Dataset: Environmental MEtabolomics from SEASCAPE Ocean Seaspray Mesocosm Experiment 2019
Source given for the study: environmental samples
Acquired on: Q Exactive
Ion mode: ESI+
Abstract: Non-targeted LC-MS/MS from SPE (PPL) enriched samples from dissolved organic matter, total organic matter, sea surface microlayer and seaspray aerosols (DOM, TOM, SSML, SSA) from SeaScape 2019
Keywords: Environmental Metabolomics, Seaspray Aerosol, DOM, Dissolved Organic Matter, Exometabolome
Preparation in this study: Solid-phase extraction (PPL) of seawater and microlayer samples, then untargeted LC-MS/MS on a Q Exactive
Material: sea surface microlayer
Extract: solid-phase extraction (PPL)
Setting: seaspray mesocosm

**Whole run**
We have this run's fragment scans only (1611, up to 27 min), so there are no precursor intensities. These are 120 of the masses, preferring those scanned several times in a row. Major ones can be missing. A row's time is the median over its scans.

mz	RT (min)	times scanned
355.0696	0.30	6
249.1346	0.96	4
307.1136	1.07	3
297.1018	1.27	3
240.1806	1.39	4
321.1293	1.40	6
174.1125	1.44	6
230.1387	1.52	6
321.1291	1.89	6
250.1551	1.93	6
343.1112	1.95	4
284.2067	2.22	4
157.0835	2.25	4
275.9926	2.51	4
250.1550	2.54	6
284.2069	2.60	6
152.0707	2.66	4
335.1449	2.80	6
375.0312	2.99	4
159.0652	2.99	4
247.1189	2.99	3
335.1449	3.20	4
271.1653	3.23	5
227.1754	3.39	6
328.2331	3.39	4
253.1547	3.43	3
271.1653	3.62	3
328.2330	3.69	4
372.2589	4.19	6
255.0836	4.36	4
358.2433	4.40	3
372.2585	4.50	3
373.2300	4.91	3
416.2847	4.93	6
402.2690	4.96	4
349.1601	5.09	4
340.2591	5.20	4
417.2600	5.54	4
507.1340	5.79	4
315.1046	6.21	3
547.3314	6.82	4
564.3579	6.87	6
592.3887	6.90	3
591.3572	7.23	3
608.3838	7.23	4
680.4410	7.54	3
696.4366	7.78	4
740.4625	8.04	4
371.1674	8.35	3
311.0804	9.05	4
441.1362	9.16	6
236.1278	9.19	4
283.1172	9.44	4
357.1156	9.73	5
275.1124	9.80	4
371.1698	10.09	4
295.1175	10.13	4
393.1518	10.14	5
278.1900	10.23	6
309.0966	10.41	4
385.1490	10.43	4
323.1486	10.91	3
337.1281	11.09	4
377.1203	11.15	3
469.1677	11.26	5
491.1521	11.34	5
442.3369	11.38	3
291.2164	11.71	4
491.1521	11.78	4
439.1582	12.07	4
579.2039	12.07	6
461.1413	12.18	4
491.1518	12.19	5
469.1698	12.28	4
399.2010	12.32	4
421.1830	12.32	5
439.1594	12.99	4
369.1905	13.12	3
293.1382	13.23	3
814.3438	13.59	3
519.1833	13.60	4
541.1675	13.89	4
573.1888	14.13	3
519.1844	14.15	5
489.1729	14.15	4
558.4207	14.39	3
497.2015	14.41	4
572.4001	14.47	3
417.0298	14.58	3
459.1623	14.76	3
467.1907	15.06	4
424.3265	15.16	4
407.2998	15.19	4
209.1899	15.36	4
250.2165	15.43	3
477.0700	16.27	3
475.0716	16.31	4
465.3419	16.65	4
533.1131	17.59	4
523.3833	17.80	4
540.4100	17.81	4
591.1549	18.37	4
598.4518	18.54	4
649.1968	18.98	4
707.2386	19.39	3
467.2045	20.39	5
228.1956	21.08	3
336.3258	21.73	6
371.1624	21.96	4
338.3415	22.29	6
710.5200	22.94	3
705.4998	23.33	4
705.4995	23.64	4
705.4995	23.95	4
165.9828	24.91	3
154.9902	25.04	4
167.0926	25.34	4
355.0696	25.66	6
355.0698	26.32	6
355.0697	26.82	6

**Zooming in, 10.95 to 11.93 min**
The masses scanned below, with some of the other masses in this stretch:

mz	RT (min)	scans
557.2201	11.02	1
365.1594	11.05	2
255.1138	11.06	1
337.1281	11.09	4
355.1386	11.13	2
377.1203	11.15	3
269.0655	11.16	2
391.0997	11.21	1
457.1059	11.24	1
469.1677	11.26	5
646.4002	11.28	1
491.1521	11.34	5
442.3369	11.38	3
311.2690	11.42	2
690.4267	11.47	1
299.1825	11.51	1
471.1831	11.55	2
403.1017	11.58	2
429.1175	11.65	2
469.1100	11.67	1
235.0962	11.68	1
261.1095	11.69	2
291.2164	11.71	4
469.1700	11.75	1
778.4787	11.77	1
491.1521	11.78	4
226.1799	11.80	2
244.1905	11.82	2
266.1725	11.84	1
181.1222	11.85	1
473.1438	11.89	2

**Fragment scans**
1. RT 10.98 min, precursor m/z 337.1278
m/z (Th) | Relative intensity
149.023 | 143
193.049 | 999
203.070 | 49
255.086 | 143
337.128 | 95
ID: Ion formula probably C17H21O7+. (p = 0.71).
Assigned peaks:
337.128: precursor
255.086: C12H15O6+ (C5H6O lost)
203.070: C12H11O3+
193.049: C10H9O4+
149.023: C8H5O3+

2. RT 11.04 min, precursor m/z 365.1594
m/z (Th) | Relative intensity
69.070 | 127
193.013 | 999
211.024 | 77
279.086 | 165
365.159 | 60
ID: Ion formula probably C19H25O7+. (p = 0.83).
Assigned peaks:
365.159: precursor
279.086: C14H15O6+ (C5H10O lost)
211.024: C9H7O6+
193.013: C9H5O5+
69.070: C5H9+

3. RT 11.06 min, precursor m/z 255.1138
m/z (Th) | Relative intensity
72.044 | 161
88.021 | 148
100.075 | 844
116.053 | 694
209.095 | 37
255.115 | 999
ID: Low-mass fragments fit 100.075 C5H10NO+, 72.044 C3H6NO+.

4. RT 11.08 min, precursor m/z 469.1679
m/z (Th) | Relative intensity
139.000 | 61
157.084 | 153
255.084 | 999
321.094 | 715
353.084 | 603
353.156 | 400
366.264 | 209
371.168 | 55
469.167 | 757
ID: Ion C20H30NaO11+, likely [M+Na]+ of C20H30O11; structure open. (p = 0.97).
Assigned peaks:
469.167: precursor
371.168: C16H28NaO8+ (C4H2O3 lost)
353.156: C16H26NaO7+
353.084: C14H18NaO9+
321.094: C14H18NaO7+
255.084: C10H16NaO6+
157.084: C6H14NaO3+
139.000: C4H4NaO4+

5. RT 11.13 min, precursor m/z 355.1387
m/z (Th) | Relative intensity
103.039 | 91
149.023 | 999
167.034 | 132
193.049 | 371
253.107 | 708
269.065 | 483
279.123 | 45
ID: Ion C17H23O8+, likely [M+H]+ of C17H22O8; structure open. (p = 0.89).
Assigned peaks:
279.123: C15H19O5+ (C2H4O3 lost)
269.065: C12H13O7+ (C5H10O lost)
253.107: C13H17O5+
193.049: C10H9O4+
167.034: C8H7O4+
149.023: C8H5O3+
103.039: C4H7O3+

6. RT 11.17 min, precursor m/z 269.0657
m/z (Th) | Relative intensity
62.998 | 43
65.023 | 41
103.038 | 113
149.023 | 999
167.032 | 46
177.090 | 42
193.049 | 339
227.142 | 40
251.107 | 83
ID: Ion formula probably C12H13O7+. This scan alone may not settle the call. (p = 0.78).
Assigned peaks:
193.049: C10H9O4+ (C2H4O3 lost)
149.023: C8H5O3+
103.038: C4H7O3+
65.023: CH5O3+

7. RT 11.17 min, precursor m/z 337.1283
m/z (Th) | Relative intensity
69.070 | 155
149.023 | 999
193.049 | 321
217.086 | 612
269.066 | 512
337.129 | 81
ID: Elutes with scan 5, and the two masses fit one molecule, C17H22O8, as [M+H]+ there and [M+H-H2O]+ here. The ion is then C17H21O7+.
Assigned peaks:
337.129: precursor
269.066: C12H13O7+ (C5H8 lost)
217.086: C13H13O3+
193.049: C10H9O4+
149.023: C8H5O3+
69.070: C5H9+

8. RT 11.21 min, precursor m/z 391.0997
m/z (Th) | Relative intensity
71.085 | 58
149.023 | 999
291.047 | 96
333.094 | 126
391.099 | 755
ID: Ranked ion formulas (unconfirmed): C17H20NaO9+ 0.52; C12H24O12P+ 0.35; C14H24KO10+ 0.12. If right, neutral C17H20O9, [M+Na]+. If C17H20NaO9+: assigned product ions: 333.094 C15H18NaO7+, 291.047 C12H12NaO7+, 149.023 C8H5O3+, 71.085 C5H11+.

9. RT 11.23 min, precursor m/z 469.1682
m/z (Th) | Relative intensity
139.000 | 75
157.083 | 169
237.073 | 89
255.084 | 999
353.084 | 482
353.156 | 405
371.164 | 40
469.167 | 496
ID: Ion C20H30NaO11+, likely [M+Na]+ of C20H30O11; structure open. (p = 0.94).
Assigned peaks:
469.167: precursor
353.156: C16H26NaO7+
353.084: C14H18NaO9+
255.084: C10H16NaO6+
237.073: C10H14NaO5+
157.083: C6H14NaO3+
139.000: C4H4NaO4+

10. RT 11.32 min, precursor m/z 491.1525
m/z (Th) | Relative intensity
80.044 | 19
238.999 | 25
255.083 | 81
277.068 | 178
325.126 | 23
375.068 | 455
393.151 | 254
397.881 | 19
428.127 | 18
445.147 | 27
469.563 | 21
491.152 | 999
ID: Ion C22H28NaO11+, likely [M+Na]+ of C22H28O11; structure open. (p = 0.93).
Assigned peaks:
491.152: precursor
445.147: C21H26NaO9+ (CH2O2 lost)
393.151: C18H26NaO8+ (C4H2O3 lost)
375.068: C16H16NaO9+
325.126: C14H22NaO7+
277.068: C12H14NaO6+
255.083: C10H16NaO6+

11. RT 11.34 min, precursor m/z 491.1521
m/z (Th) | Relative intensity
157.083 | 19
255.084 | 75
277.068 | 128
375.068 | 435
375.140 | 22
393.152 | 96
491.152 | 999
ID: Ion C22H28NaO11+, likely [M+Na]+ of C22H28O11; structure open. (p = 0.96).
Assigned peaks:
491.152: precursor
393.152: C18H26NaO8+ (C4H2O3 lost)
375.140: C18H24NaO7+
375.068: C16H16NaO9+
277.068: C12H14NaO6+
255.084: C10H16NaO6+
157.083: C6H14NaO3+

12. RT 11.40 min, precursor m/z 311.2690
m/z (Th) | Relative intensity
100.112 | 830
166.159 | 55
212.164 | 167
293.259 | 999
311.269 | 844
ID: [M+H]+ of C18H34N2O2; best candidate, uncertain: 1,8-diazacycloicosane-9,20-dione, O=C1CCCCCCCCCCC(=O)NCCCCCCN1. (p = 0.52).
Assigned peaks:
311.269: precursor
293.259: C18H33N2O+ (H2O lost)
212.164: C12H22NO2+ (C6H13N lost)
166.159: C11H20N+
100.112: C6H14N+
Structure candidates for C18H34N2O2 [M+H]+, most likely first:
0.52 1,8-diazacycloicosane-9,20-dione, O=C1CCCCCCCCCCC(=O)NCCCCCCN1
0.48 something else

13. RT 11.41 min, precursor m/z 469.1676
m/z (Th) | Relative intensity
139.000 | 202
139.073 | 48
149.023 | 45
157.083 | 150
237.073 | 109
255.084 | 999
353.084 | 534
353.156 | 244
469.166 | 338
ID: Ion C20H30NaO11+, likely [M+Na]+ of C20H30O11; structure open. (p = 0.94).
Assigned peaks:
469.166: precursor
353.156: C16H26NaO7+
353.084: C14H18NaO9+
255.084: C10H16NaO6+
237.073: C10H14NaO5+
157.083: C6H14NaO3+
149.023: C8H5O3+
139.073: C6H12NaO2+
139.000: C4H4NaO4+

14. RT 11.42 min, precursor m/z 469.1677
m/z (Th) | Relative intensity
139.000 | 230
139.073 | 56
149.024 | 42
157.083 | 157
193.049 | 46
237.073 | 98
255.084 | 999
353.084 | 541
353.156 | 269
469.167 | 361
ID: Ion C20H30NaO11+, likely [M+Na]+ of C20H30O11; structure open. (p = 0.94).
Assigned peaks:
469.167: precursor
353.156: C16H26NaO7+
353.084: C14H18NaO9+
255.084: C10H16NaO6+
237.073: C10H14NaO5+
193.049: C10H9O4+
157.083: C6H14NaO3+
149.024: C8H5O3+
139.073: C6H12NaO2+
139.000: C4H4NaO4+

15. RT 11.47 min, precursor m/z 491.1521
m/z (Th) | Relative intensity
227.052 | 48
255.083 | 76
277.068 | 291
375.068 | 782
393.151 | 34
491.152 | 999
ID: Ion C22H28NaO11+, likely [M+Na]+ of C22H28O11; structure open. (p = 0.96).
Assigned peaks:
491.152: precursor
393.151: C18H26NaO8+ (C4H2O3 lost)
375.068: C16H16NaO9+
277.068: C12H14NaO6+
255.083: C10H16NaO6+
227.052: C8H12NaO6+

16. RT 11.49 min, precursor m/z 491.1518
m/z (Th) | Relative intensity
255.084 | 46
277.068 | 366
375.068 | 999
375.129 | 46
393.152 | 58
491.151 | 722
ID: Ion C22H28NaO11+, likely [M+Na]+ of C22H28O11; structure open. (p = 0.97).
Assigned peaks:
491.151: precursor
393.152: C18H26NaO8+ (C4H2O3 lost)
375.129: C16H23O10+
375.068: C16H16NaO9+
277.068: C12H14NaO6+
255.084: C10H16NaO6+

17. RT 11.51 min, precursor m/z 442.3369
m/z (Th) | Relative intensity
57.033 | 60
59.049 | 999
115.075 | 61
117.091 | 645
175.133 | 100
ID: Likely PPG (7), CC(O)COC(C)COC(C)COC(C)COC(C)COC(C)COC(C)CO (C21H44O8, [M+NH4]+). (p = 0.85).
Assigned peaks:
175.133: C9H19O3+
117.091: C6H13O2+
115.075: C6H11O2+
59.049: C3H7O+
57.033: C3H5O+
Structure candidates for C21H44O8 [M+NH4]+, most likely first:
0.85 PPG (7), CC(O)COC(C)COC(C)COC(C)COC(C)COC(C)COC(C)CO
0.03 CC(O)COCC(C)OCC(C)OCC(C)OCC(C)OCC(C)OCC(C)O
0.12 something else

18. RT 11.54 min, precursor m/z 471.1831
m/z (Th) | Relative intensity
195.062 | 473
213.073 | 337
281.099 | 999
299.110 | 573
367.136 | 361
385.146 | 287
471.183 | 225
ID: Likely CC(O)CC(=O)OC(C)CC(=O)OC(C)CC(=O)OC(C)CC(=O)OC(C)CC(=O)O (C20H32O11, [M+Na]+). (p = 0.78).
Assigned peaks:
471.183: precursor
385.146: C16H26NaO9+ (C4H6O2 lost)
367.136: C16H24NaO8+
299.110: C12H20NaO7+
281.099: C12H18NaO6+
213.073: C8H14NaO5+
195.062: C8H12NaO4+
Structure candidates for C20H32O11 [M+Na]+, most likely first:
0.78 CC(O)CC(=O)OC(C)CC(=O)OC(C)CC(=O)OC(C)CC(=O)OC(C)CC(=O)O
0.22 something else

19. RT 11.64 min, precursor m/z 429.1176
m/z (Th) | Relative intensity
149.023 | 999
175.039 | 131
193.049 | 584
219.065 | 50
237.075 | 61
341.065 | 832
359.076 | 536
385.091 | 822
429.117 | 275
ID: The ion is C22H21O9+. (p = 0.99).
Assigned peaks:
429.117: precursor
385.091: C20H17O8+ (C2H4O lost)
359.076: C18H15O8+ (C4H6O lost)
341.065: C18H13O7+ (C4H8O2 lost)
237.075: C12H13O5+
219.065: C12H11O4+
193.049: C10H9O4+
175.039: C10H7O3+
149.023: C8H5O3+

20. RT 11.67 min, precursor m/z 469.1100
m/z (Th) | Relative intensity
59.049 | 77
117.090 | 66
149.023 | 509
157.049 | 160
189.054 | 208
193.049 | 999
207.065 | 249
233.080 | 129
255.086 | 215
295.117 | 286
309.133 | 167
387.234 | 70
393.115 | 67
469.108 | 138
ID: Ranked ion formulas (unconfirmed): C22H22NaO10+ 0.45. Low-mass fragments fit 157.049 C7H9O4+, 59.049 C3H7O+.

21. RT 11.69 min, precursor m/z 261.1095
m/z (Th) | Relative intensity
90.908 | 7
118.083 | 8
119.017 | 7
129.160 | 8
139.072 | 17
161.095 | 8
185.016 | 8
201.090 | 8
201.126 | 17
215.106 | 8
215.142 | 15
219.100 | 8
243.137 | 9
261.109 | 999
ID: Ion formula probably C13H18NaO4+.

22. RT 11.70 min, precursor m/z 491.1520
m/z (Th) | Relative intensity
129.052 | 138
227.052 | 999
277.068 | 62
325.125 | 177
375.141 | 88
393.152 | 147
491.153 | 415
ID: Ion C22H28NaO11+, likely [M+Na]+ of C22H28O11; structure open. (p = 0.97).
Assigned peaks:
491.153: precursor
393.152: C18H26NaO8+ (C4H2O3 lost)
375.141: C18H24NaO7+
325.125: C14H22NaO7+
277.068: C12H14NaO6+
227.052: C8H12NaO6+
129.052: C4H10NaO3+

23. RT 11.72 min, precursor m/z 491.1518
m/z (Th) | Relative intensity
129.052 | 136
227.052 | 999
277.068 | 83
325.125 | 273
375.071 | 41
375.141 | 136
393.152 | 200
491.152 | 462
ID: Ion C22H28NaO11+, likely [M+Na]+ of C22H28O11; structure open. (p = 0.97).
Assigned peaks:
491.152: precursor
393.152: C18H26NaO8+ (C4H2O3 lost)
375.141: C18H24NaO7+
325.125: C14H22NaO7+
277.068: C12H14NaO6+
227.052: C8H12NaO6+
129.052: C4H10NaO3+

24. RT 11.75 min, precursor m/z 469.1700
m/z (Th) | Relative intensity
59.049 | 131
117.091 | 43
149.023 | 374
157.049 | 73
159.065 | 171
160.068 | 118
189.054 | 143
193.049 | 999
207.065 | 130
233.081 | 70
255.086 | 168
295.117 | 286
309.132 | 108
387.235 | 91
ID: Appears at about the same time as scan 22, and the two masses fit one molecule, C22H28O11, as [M+Na]+ there and [M+H]+ here. So this ion is probably C22H29O11+.
Assigned peaks:
309.132: C16H21O6+
295.117: C15H19O6+
255.086: C12H15O6+
233.081: C13H13O4+
207.065: C11H11O4+
193.049: C10H9O4+
189.054: C11H9O3+
159.065: C7H11O4+
157.049: C7H9O4+
149.023: C8H5O3+
117.091: C6H13O2+
59.049: C3H7O+

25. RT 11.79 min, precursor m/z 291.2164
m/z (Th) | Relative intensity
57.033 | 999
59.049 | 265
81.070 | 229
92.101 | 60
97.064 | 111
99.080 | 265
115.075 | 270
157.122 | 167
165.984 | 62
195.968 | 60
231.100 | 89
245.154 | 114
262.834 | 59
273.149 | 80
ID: Tentatively C=CCOCC(C)OCC(C)OCC(C)OCC(C)O or a related isomer (C15H30O5, [M+H]+). (p = 0.50).
Assigned peaks:
157.122: C9H17O2+
115.075: C6H11O2+
99.080: C6H11O+
97.064: C6H9O+
81.070: C6H9+
59.049: C3H7O+
57.033: C3H5O+
Structure candidates for C15H30O5 [M+H]+, most likely first:
0.40 C=CCOCC(C)OCC(C)OCC(C)OCC(C)O
0.18 2-[2-[2-(2-prop-2-enoxypropoxy)propoxy]propoxy]propan-1-ol, C=CCOC(C)COC(C)COC(C)COC(C)CO
0.42 something else

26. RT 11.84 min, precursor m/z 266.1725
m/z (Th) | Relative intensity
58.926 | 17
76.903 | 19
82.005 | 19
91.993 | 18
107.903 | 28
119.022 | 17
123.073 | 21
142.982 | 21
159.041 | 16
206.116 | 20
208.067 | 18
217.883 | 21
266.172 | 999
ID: The ion is C13H25NNaO3+. Another ion of the same compound would help confirm this.

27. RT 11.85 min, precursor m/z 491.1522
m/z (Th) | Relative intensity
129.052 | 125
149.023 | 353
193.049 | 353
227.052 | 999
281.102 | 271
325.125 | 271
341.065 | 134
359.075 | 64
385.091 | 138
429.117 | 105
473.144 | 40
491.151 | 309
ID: Ion formula probably C24H27O11+. This scan alone may not settle the call.

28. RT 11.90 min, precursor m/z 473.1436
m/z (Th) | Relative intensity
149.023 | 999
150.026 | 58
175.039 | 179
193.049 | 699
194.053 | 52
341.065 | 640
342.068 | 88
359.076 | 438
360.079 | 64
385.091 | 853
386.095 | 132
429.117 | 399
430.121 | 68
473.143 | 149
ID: Tentatively O=C1OCCOCCOC(=O)c2cccc(c2)C(=O)OCCOCCOC(=O)c2cccc1c2 or a related isomer (C24H24O10, [M+H]+). (p = 0.52).
Assigned peaks:
473.143: precursor
429.117: C22H21O9+ (C2H4O lost)
385.091: C20H17O8+ (C4H8O2 lost)
359.076: C18H15O8+
341.065: C18H13O7+
193.049: C10H9O4+
175.039: C10H7O3+
149.023: C8H5O3+

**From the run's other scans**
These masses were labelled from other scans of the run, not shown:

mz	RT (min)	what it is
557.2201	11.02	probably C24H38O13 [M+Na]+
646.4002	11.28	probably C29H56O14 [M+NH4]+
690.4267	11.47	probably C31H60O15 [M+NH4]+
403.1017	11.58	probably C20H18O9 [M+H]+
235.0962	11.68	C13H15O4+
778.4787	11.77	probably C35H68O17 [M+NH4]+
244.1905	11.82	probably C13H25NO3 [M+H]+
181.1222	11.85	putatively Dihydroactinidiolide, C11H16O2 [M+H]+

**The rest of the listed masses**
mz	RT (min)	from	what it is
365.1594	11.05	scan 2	tentatively C19H25O7+
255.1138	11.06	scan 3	unlabelled
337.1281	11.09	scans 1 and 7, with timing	probably [M+H-H2O]+ of the molecule that gives 355.1386 (C17H22O8)
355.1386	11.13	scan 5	probably C17H22O8 [M+H]+
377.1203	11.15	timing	probably [M+Na]+ of the molecule that gives 355.1386 (C17H22O8)
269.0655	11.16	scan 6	tentatively C12H13O7+
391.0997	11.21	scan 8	unlabelled
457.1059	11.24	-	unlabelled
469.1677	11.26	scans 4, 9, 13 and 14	probably C20H30O11 [M+Na]+
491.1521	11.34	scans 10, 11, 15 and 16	probably C22H28O11 [M+Na]+
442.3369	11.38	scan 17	likely PPG (7), C21H44O8 [M+NH4]+, usually a lab contaminant
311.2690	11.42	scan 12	tentatively 1,8-diazacycloicosane-9,20-dione, C18H34N2O2 [M+H]+, usually a lab contaminant
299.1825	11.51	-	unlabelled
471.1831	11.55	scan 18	likely CC(O)CC(=O)OC(C)CC(=O)OC(C)CC(=O)OC(C)CC(=O)OC(C)CC(=O)O, C20H32O11 [M+Na]+
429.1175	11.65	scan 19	C22H21O9+
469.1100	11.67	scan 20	unlabelled
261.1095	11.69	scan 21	tentatively C13H18NaO4+
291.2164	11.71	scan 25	tentatively C=CCOCC(C)OCC(C)OCC(C)OCC(C)O or an isomer, C15H30O5 [M+H]+, usually a lab contaminant
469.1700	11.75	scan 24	probably C22H28O11 [M+H]+
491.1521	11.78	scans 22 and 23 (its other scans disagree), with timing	probably [M+Na]+ of the molecule that gives 469.1700 (C22H28O11)
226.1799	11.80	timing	probably [M+H-H2O]+ of the molecule that gives 244.1905 (C13H25NO3)
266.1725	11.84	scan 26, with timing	probably [M+Na]+ of the molecule that gives 244.1905 (C13H25NO3)
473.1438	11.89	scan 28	tentatively O=C1OCCOCCOC(=O)c2cccc(c2)C(=O)OCCOCCOC(=O)c2cccc1c2 or an isomer, C24H24O10 [M+H]+, usually a lab contaminant

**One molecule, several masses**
- At 11.13 min, 3 masses probably come from one molecule, C17H22O8: 355.1386 [M+H]+, 377.1203 [M+Na]+ and 337.1281 [M+H-H2O]+.
- At 11.75 min, 2 masses probably come from one molecule, C22H28O11: 469.1700 [M+H]+ and 491.1521 [M+Na]+.
- At 11.82 min, 3 masses probably come from one molecule, C13H25NO3: 244.1905 [M+H]+, 266.1725 [M+Na]+ and 226.1799 [M+H-H2O]+.